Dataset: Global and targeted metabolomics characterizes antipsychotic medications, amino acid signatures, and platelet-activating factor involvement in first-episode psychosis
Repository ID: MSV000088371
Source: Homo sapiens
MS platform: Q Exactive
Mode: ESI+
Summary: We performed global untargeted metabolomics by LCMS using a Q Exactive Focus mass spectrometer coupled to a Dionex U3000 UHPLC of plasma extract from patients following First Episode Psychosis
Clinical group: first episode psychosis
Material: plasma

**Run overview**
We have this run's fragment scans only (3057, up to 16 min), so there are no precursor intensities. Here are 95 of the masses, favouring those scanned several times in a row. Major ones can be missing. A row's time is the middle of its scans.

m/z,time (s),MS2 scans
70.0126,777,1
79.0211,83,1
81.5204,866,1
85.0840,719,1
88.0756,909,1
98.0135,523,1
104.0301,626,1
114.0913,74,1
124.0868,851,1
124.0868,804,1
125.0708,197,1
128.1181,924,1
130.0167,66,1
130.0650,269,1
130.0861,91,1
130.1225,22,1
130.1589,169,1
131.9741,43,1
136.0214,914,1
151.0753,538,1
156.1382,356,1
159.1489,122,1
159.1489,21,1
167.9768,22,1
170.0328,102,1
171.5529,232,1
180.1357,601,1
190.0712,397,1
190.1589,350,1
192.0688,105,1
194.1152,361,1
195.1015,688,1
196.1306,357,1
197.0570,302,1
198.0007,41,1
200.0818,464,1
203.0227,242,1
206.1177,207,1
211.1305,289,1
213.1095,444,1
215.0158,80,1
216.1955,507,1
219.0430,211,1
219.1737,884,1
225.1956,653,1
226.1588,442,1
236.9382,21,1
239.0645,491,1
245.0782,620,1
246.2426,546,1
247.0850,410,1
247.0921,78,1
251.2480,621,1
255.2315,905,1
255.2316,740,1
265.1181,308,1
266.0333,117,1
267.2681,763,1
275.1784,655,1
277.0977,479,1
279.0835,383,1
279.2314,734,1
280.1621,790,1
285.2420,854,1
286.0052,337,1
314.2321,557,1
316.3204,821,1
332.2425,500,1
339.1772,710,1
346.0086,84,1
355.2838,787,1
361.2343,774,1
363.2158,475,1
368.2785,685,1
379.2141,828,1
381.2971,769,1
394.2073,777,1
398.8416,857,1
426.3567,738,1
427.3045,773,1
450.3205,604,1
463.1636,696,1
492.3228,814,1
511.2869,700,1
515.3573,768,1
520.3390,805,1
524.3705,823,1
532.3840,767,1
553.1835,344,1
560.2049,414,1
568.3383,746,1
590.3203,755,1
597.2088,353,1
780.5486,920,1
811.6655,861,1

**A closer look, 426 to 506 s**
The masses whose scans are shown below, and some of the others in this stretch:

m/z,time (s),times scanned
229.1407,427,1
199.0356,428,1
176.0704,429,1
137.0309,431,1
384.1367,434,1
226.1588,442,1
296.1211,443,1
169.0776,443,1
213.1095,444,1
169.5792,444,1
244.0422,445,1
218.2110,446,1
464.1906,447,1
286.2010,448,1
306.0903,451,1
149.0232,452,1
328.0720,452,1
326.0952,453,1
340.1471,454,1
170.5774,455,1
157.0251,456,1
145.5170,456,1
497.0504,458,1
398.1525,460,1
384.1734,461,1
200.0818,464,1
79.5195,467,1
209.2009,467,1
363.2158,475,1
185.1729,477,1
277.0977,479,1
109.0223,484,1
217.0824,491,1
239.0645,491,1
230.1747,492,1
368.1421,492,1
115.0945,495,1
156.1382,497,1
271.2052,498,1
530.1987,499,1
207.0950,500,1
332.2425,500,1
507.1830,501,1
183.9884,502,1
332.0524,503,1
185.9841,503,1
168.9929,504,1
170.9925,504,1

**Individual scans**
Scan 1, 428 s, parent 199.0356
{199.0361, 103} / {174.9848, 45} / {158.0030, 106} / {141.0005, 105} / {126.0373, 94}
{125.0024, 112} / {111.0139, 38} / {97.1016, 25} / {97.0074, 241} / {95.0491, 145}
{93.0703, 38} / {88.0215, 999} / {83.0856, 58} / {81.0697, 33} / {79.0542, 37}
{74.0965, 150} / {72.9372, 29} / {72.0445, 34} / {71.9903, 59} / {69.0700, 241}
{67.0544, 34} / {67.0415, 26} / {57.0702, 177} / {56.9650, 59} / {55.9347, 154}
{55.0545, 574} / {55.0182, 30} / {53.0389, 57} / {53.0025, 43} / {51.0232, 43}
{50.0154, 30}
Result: Fragments with one fitting formula: 95.0491 C6H7O+, 57.0702 C4H9+, 55.0545 C4H7+, 53.0389 C4H5+. Tentative formulas, best first: C8H11N2S2+, score 0.31.

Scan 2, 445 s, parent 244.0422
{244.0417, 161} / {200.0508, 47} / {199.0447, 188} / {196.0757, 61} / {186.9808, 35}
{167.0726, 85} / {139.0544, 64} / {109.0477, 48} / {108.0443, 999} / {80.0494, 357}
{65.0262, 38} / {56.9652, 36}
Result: Ion C13H10NO2S+, likely [M+H]+ of C13H9NO2S; structure open.
Assigned peaks:
  m/z 80.0494 C5H6N+
  m/z 108.0443 C6H6NO+
  m/z 139.0544 C11H7+
  m/z 196.0757 C13H10NO+ (OS lost)
  m/z 199.0447 C12H9NS+•
  m/z 244.0417 C13H10NO2S+ precursor

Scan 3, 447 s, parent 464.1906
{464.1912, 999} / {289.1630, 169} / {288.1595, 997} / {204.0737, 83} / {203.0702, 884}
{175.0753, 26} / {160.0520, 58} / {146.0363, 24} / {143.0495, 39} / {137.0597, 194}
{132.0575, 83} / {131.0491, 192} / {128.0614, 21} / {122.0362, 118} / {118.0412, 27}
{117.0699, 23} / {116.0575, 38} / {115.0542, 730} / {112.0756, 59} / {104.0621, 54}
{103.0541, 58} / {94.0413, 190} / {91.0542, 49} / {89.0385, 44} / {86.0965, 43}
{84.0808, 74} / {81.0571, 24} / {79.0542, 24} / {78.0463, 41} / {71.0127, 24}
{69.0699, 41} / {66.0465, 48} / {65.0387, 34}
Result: Ion C23H30NO9+, likely [M+H]+ of C23H29NO9; structure open. Likely class: Organooxygen compounds.
Assigned peaks:
  m/z 69.0699 C5H9+
  m/z 84.0808 C5H10N+
  m/z 86.0965 C5H12N+
  m/z 89.0385 C7H5+
  m/z 91.0542 C7H7+
  m/z 94.0413 C6H6O+•
  m/z 103.0541 C8H7+
  m/z 112.0756 C6H10NO+
  m/z 115.0542 C9H7+
  m/z 122.0362 C7H6O2+•
  m/z 131.0491 C9H7O+
  m/z 137.0597 C8H9O2+
  m/z 203.0702 C12H11O3+
  m/z 288.1595 C17H22NO3+
  m/z 464.1912 C23H30NO9+ precursor
Possible structures for C23H29NO9 [M+H]+ (probability):
  0.22 COc1cc(C=CC=CC(=O)N2CCCCC2)ccc1OC1OC(C(=O)O)C(O)C(O)C1O (in silico)
  0.78 other

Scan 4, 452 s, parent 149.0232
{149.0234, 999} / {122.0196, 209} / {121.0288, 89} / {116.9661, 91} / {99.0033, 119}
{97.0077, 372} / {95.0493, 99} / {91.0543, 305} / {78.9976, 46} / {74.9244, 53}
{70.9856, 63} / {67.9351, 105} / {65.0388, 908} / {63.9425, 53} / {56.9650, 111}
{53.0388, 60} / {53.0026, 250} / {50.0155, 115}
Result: Composition C8H5O3+; not identified further.

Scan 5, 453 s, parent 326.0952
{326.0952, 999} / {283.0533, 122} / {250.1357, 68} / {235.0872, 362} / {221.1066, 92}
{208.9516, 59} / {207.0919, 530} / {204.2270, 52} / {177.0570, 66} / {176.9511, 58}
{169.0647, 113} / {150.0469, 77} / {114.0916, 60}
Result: Composition C17H16N3O2S+; not identified further.
Assigned peaks:
  m/z 169.0647 C12H9O+
  m/z 207.0919 C14H11N2+
  m/z 221.1066 C15H13N2+
  m/z 235.0872 C15H11N2O+ (C2H5NOS lost)
  m/z 283.0533 C15H11N2O2S+ (C2H5N lost)
  m/z 326.0952 C17H16N3O2S+ precursor

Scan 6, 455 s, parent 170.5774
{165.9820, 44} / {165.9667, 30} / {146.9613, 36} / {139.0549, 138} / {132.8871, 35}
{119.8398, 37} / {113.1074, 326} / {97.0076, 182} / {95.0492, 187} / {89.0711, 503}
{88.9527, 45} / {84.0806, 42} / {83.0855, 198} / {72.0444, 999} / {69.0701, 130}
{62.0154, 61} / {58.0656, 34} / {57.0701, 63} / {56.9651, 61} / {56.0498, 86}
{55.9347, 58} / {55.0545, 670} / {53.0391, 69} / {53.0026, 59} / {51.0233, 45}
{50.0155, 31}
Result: Unknown.

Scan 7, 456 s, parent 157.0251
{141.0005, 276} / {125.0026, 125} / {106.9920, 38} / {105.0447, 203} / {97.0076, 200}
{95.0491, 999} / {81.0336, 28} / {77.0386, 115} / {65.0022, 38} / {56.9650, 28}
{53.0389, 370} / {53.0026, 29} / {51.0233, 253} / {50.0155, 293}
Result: Fragments with one fitting formula: 77.0386 C6H5+, 53.0389 C4H5+, 51.0233 C4H3+.

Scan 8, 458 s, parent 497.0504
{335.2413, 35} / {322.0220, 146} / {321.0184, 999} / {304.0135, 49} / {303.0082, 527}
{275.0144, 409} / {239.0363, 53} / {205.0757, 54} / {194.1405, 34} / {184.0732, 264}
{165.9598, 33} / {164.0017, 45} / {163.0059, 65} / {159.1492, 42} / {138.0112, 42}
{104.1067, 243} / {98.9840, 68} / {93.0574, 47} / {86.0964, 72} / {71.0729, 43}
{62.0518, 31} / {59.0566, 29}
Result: Likely O=C1Nc2ccc(Cl)cc2C(c2ccccc2Cl)=NC1OC1OC(C(=O)O)C(O)C(O)C1O or a close isomer (C21H18Cl2N2O8, [M+H]+).
Assigned peaks:
  m/z 86.0964 C5H12N+
  m/z 98.9840 CH4ClO3+
  m/z 138.0112 C7H5ClN+
  m/z 163.0059 C8H4ClN2+
  m/z 205.0757 C14H9N2+
  m/z 239.0363 C14H8ClN2+
  m/z 275.0144 C14H9Cl2N2+
  m/z 303.0082 C15H9Cl2N2O+
  m/z 321.0184 C15H11Cl2N2O2+

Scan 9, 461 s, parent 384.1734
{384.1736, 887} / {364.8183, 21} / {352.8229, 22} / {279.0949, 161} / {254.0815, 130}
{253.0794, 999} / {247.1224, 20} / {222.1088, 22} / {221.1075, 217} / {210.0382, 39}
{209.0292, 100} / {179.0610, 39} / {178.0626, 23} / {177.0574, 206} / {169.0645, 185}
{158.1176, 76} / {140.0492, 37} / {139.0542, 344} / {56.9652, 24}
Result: [M+H]+ of C21H25N3O2S. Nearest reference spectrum Quetiapine, OCCOCCN1CCN(C2=Nc3ccccc3Sc3ccccc32)CC1; the fit is partial, so an isomer is as likely. Compound class: Benzothiazepines.
Assigned peaks:
  m/z 158.1176 C8H16NO2+
  m/z 209.0292 C13H7NS+•
  m/z 221.1075 C15H13N2+
  m/z 247.1224 C17H15N2+
  m/z 253.0794 C15H13N2S+
  m/z 279.0949 C17H15N2S+
  m/z 384.1736 C21H26N3O2S+ precursor

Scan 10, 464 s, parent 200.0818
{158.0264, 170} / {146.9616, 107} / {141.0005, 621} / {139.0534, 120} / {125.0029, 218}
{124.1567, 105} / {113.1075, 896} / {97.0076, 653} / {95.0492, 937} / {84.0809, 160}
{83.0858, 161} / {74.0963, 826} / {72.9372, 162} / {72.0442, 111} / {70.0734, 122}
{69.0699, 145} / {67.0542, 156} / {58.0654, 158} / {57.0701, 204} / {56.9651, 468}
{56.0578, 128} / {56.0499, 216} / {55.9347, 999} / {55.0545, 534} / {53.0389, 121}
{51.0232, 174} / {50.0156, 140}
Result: Fragments with one fitting formula: 95.0492 C6H7O+, 84.0809 C5H10N+, 74.0963 C4H12N+, 72.0442 C3H6NO+, 69.0699 C5H9+, 67.0542 C5H7+, 58.0654 C3H8N+, 57.0701 C4H9+, 56.0499 C3H6N+, 53.0389 C4H5+, 51.0232 C4H3+. Possible markers: 84.0809 (lysine or pipecolate immonium).

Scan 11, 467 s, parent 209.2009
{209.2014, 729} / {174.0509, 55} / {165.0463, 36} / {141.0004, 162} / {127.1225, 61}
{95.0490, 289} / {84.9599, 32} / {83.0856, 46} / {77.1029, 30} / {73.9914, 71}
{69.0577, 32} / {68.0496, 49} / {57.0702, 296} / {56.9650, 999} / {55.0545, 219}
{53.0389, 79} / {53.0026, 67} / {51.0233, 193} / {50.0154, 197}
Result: Best ion formula, uncertain: C13H25N2+. This spectrum alone may not be enough to confirm it.

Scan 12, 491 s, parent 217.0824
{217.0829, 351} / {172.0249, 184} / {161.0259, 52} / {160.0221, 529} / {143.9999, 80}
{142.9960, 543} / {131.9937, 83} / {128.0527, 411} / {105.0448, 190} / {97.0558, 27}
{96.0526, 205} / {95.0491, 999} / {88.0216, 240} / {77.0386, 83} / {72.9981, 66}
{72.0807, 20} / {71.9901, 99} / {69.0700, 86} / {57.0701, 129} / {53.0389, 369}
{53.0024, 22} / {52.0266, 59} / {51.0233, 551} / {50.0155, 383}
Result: Best ion formula, uncertain: C11H14NaO3+. Another ion of the same compound would help confirm this.
Assigned peaks:
  m/z 50.0155 C4H2+•
  m/z 51.0233 C4H3+
  m/z 53.0389 C4H5+
  m/z 57.0701 C4H9+
  m/z 69.0700 C5H9+
  m/z 77.0386 C6H5+
  m/z 95.0491 C6H7O+
  m/z 217.0829 C11H14NaO3+ precursor

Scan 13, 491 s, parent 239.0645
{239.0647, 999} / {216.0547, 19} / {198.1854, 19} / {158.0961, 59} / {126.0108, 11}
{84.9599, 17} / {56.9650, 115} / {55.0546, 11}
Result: Fragments with one fitting formula: 55.0546 C4H7+.

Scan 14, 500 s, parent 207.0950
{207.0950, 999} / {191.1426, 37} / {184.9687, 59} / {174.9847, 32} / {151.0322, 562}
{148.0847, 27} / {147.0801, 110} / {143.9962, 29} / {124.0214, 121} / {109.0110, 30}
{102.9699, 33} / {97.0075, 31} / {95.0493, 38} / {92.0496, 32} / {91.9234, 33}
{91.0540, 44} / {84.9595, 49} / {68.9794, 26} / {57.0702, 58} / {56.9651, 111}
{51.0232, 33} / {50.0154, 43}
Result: Losses from the precursor: C4H8 to 151.0322. Fragments with one fitting formula: 92.0496 C6H6N+, 91.0540 C7H7+, 51.0232 C4H3+. Tentative formulas, best first: C11H15N2S+, score 0.42.

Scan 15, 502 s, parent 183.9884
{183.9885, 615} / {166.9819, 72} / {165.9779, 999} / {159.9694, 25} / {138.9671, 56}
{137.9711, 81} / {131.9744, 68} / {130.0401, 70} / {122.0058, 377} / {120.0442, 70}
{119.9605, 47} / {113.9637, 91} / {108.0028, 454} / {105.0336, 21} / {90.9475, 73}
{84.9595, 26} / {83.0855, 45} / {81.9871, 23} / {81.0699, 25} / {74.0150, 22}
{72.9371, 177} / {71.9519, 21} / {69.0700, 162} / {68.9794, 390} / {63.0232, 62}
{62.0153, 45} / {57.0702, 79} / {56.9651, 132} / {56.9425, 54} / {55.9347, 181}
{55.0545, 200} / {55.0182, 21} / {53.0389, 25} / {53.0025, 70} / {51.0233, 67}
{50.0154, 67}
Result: Ion C7H6NOS2+, likely [M+H]+ of C7H5NOS2; structure open.
Assigned peaks:
  m/z 51.0233 C4H3+
  m/z 53.0025 C3HO+
  m/z 63.0232 C5H3+
  m/z 68.9794 C3HS+
  m/z 108.0028 C6H4S+•
  m/z 120.0442 C7H6NO+ (S2 lost)
  m/z 122.0058 C6H4NS+ (CH2OS lost)
  m/z 165.9779 C7H4NS2+ (H2O lost)
  m/z 183.9885 C7H6NOS2+ precursor
Possible structures for C7H5NOS2 [M+H]+ (probability):
  0.29 2-hydroxysulfanyl-1,3-benzothiazole, OSc1nc2ccccc2s1
  0.07 N-(1,2-benzodithiol-3-ylidene)hydroxylamine, ON=c1ssc2ccccc12
  0.64 other

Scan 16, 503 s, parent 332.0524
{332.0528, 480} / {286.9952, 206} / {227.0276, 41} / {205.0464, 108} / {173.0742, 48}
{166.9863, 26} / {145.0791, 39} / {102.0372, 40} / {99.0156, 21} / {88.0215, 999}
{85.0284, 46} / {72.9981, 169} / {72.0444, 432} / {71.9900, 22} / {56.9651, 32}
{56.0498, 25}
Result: Losses from the precursor: C2H7N to 286.9952. Fragments with one fitting formula: 72.0444 C3H6NO+. Tentative formulas, best first: C15H14N3O2S2+, score 0.12.

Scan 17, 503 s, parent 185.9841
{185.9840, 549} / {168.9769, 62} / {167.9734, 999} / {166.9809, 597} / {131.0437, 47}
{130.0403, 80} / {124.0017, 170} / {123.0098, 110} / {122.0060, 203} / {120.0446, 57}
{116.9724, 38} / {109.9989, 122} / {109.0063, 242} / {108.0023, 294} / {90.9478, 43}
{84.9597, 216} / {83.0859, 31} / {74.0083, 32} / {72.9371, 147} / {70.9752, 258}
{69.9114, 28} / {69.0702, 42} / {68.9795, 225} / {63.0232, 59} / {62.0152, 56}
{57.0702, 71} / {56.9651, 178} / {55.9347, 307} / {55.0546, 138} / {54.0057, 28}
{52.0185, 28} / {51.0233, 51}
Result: Losses from the precursor: H2O to 167.9734. Fragments with one fitting formula: 63.0232 C5H3+, 51.0233 C4H3+.

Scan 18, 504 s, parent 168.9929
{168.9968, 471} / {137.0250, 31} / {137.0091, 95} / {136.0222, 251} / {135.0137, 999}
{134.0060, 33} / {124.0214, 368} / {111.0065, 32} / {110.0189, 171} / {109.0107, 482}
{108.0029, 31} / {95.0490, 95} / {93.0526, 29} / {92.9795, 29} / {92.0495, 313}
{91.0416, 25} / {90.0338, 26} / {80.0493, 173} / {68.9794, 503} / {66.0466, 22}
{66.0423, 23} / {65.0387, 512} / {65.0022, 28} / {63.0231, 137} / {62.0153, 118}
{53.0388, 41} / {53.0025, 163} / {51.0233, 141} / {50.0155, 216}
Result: Not annotated.

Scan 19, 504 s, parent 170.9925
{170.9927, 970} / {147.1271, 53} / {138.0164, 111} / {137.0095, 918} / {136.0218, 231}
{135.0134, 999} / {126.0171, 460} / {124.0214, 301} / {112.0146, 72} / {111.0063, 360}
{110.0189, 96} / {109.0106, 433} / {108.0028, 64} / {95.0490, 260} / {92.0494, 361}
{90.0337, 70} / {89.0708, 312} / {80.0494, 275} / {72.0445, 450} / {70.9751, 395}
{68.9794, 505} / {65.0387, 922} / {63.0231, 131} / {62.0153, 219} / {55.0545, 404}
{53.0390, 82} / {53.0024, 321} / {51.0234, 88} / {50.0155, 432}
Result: No confident match or formula.

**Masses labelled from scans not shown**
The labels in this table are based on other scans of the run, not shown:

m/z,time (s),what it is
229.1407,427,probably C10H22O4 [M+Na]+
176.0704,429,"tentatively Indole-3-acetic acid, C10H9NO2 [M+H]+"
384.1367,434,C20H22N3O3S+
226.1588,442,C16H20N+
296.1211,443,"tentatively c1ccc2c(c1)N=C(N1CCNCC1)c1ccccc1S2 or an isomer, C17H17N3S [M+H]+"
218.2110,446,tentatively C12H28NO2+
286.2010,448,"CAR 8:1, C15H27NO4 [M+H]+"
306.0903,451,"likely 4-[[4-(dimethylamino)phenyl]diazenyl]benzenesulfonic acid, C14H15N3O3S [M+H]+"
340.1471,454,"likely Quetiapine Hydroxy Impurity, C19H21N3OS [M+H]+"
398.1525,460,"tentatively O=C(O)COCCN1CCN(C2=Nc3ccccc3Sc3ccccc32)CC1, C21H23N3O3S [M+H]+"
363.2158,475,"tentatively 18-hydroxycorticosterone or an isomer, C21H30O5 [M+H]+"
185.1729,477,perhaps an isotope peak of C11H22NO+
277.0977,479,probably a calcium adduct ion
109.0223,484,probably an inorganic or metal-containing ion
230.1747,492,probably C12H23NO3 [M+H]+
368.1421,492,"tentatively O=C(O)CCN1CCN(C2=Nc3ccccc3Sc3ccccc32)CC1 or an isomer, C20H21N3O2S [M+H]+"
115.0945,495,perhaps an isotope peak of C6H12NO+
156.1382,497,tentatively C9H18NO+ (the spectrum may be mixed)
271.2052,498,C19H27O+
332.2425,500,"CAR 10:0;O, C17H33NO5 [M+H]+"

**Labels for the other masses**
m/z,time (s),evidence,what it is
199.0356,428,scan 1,no label
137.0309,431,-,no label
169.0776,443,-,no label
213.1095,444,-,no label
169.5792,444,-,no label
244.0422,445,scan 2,probably C13H9NO2S [M+H]+
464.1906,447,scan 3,probably C23H29NO9 [M+H]+
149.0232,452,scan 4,probably C8H5O3+
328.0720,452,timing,probably [M+Na]+ of the molecule that gives 306.0903 (C14H15N3O3S)
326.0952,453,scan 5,C17H16N3O2S+
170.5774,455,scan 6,no label
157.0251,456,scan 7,no label
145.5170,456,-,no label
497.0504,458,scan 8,"likely O=C1Nc2ccc(Cl)cc2C(c2ccccc2Cl)=NC1OC1OC(C(=O)O)C(O)C(O)C1O or an isomer, C21H18Cl2N2O8 [M+H]+"
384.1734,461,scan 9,"tentatively Quetiapine or an isomer, C21H25N3O2S [M+H]+"
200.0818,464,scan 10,no label
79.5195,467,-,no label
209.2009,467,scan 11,tentatively C13H25N2+
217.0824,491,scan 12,tentatively C11H14NaO3+
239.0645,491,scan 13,no label
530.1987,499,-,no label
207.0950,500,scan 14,no label
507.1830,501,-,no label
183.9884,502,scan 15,probably C7H5NOS2 [M+H]+
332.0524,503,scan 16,no label
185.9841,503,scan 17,no label
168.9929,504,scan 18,no label
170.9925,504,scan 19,no label

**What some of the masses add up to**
- At 451 s, 2 masses probably come from one molecule, likely 4-[[4-(dimethylamino)phenyl]diazenyl]benzenesulfonic acid (C14H15N3O3S): 306.0903 [M+H]+ and 328.0720 [M+Na]+.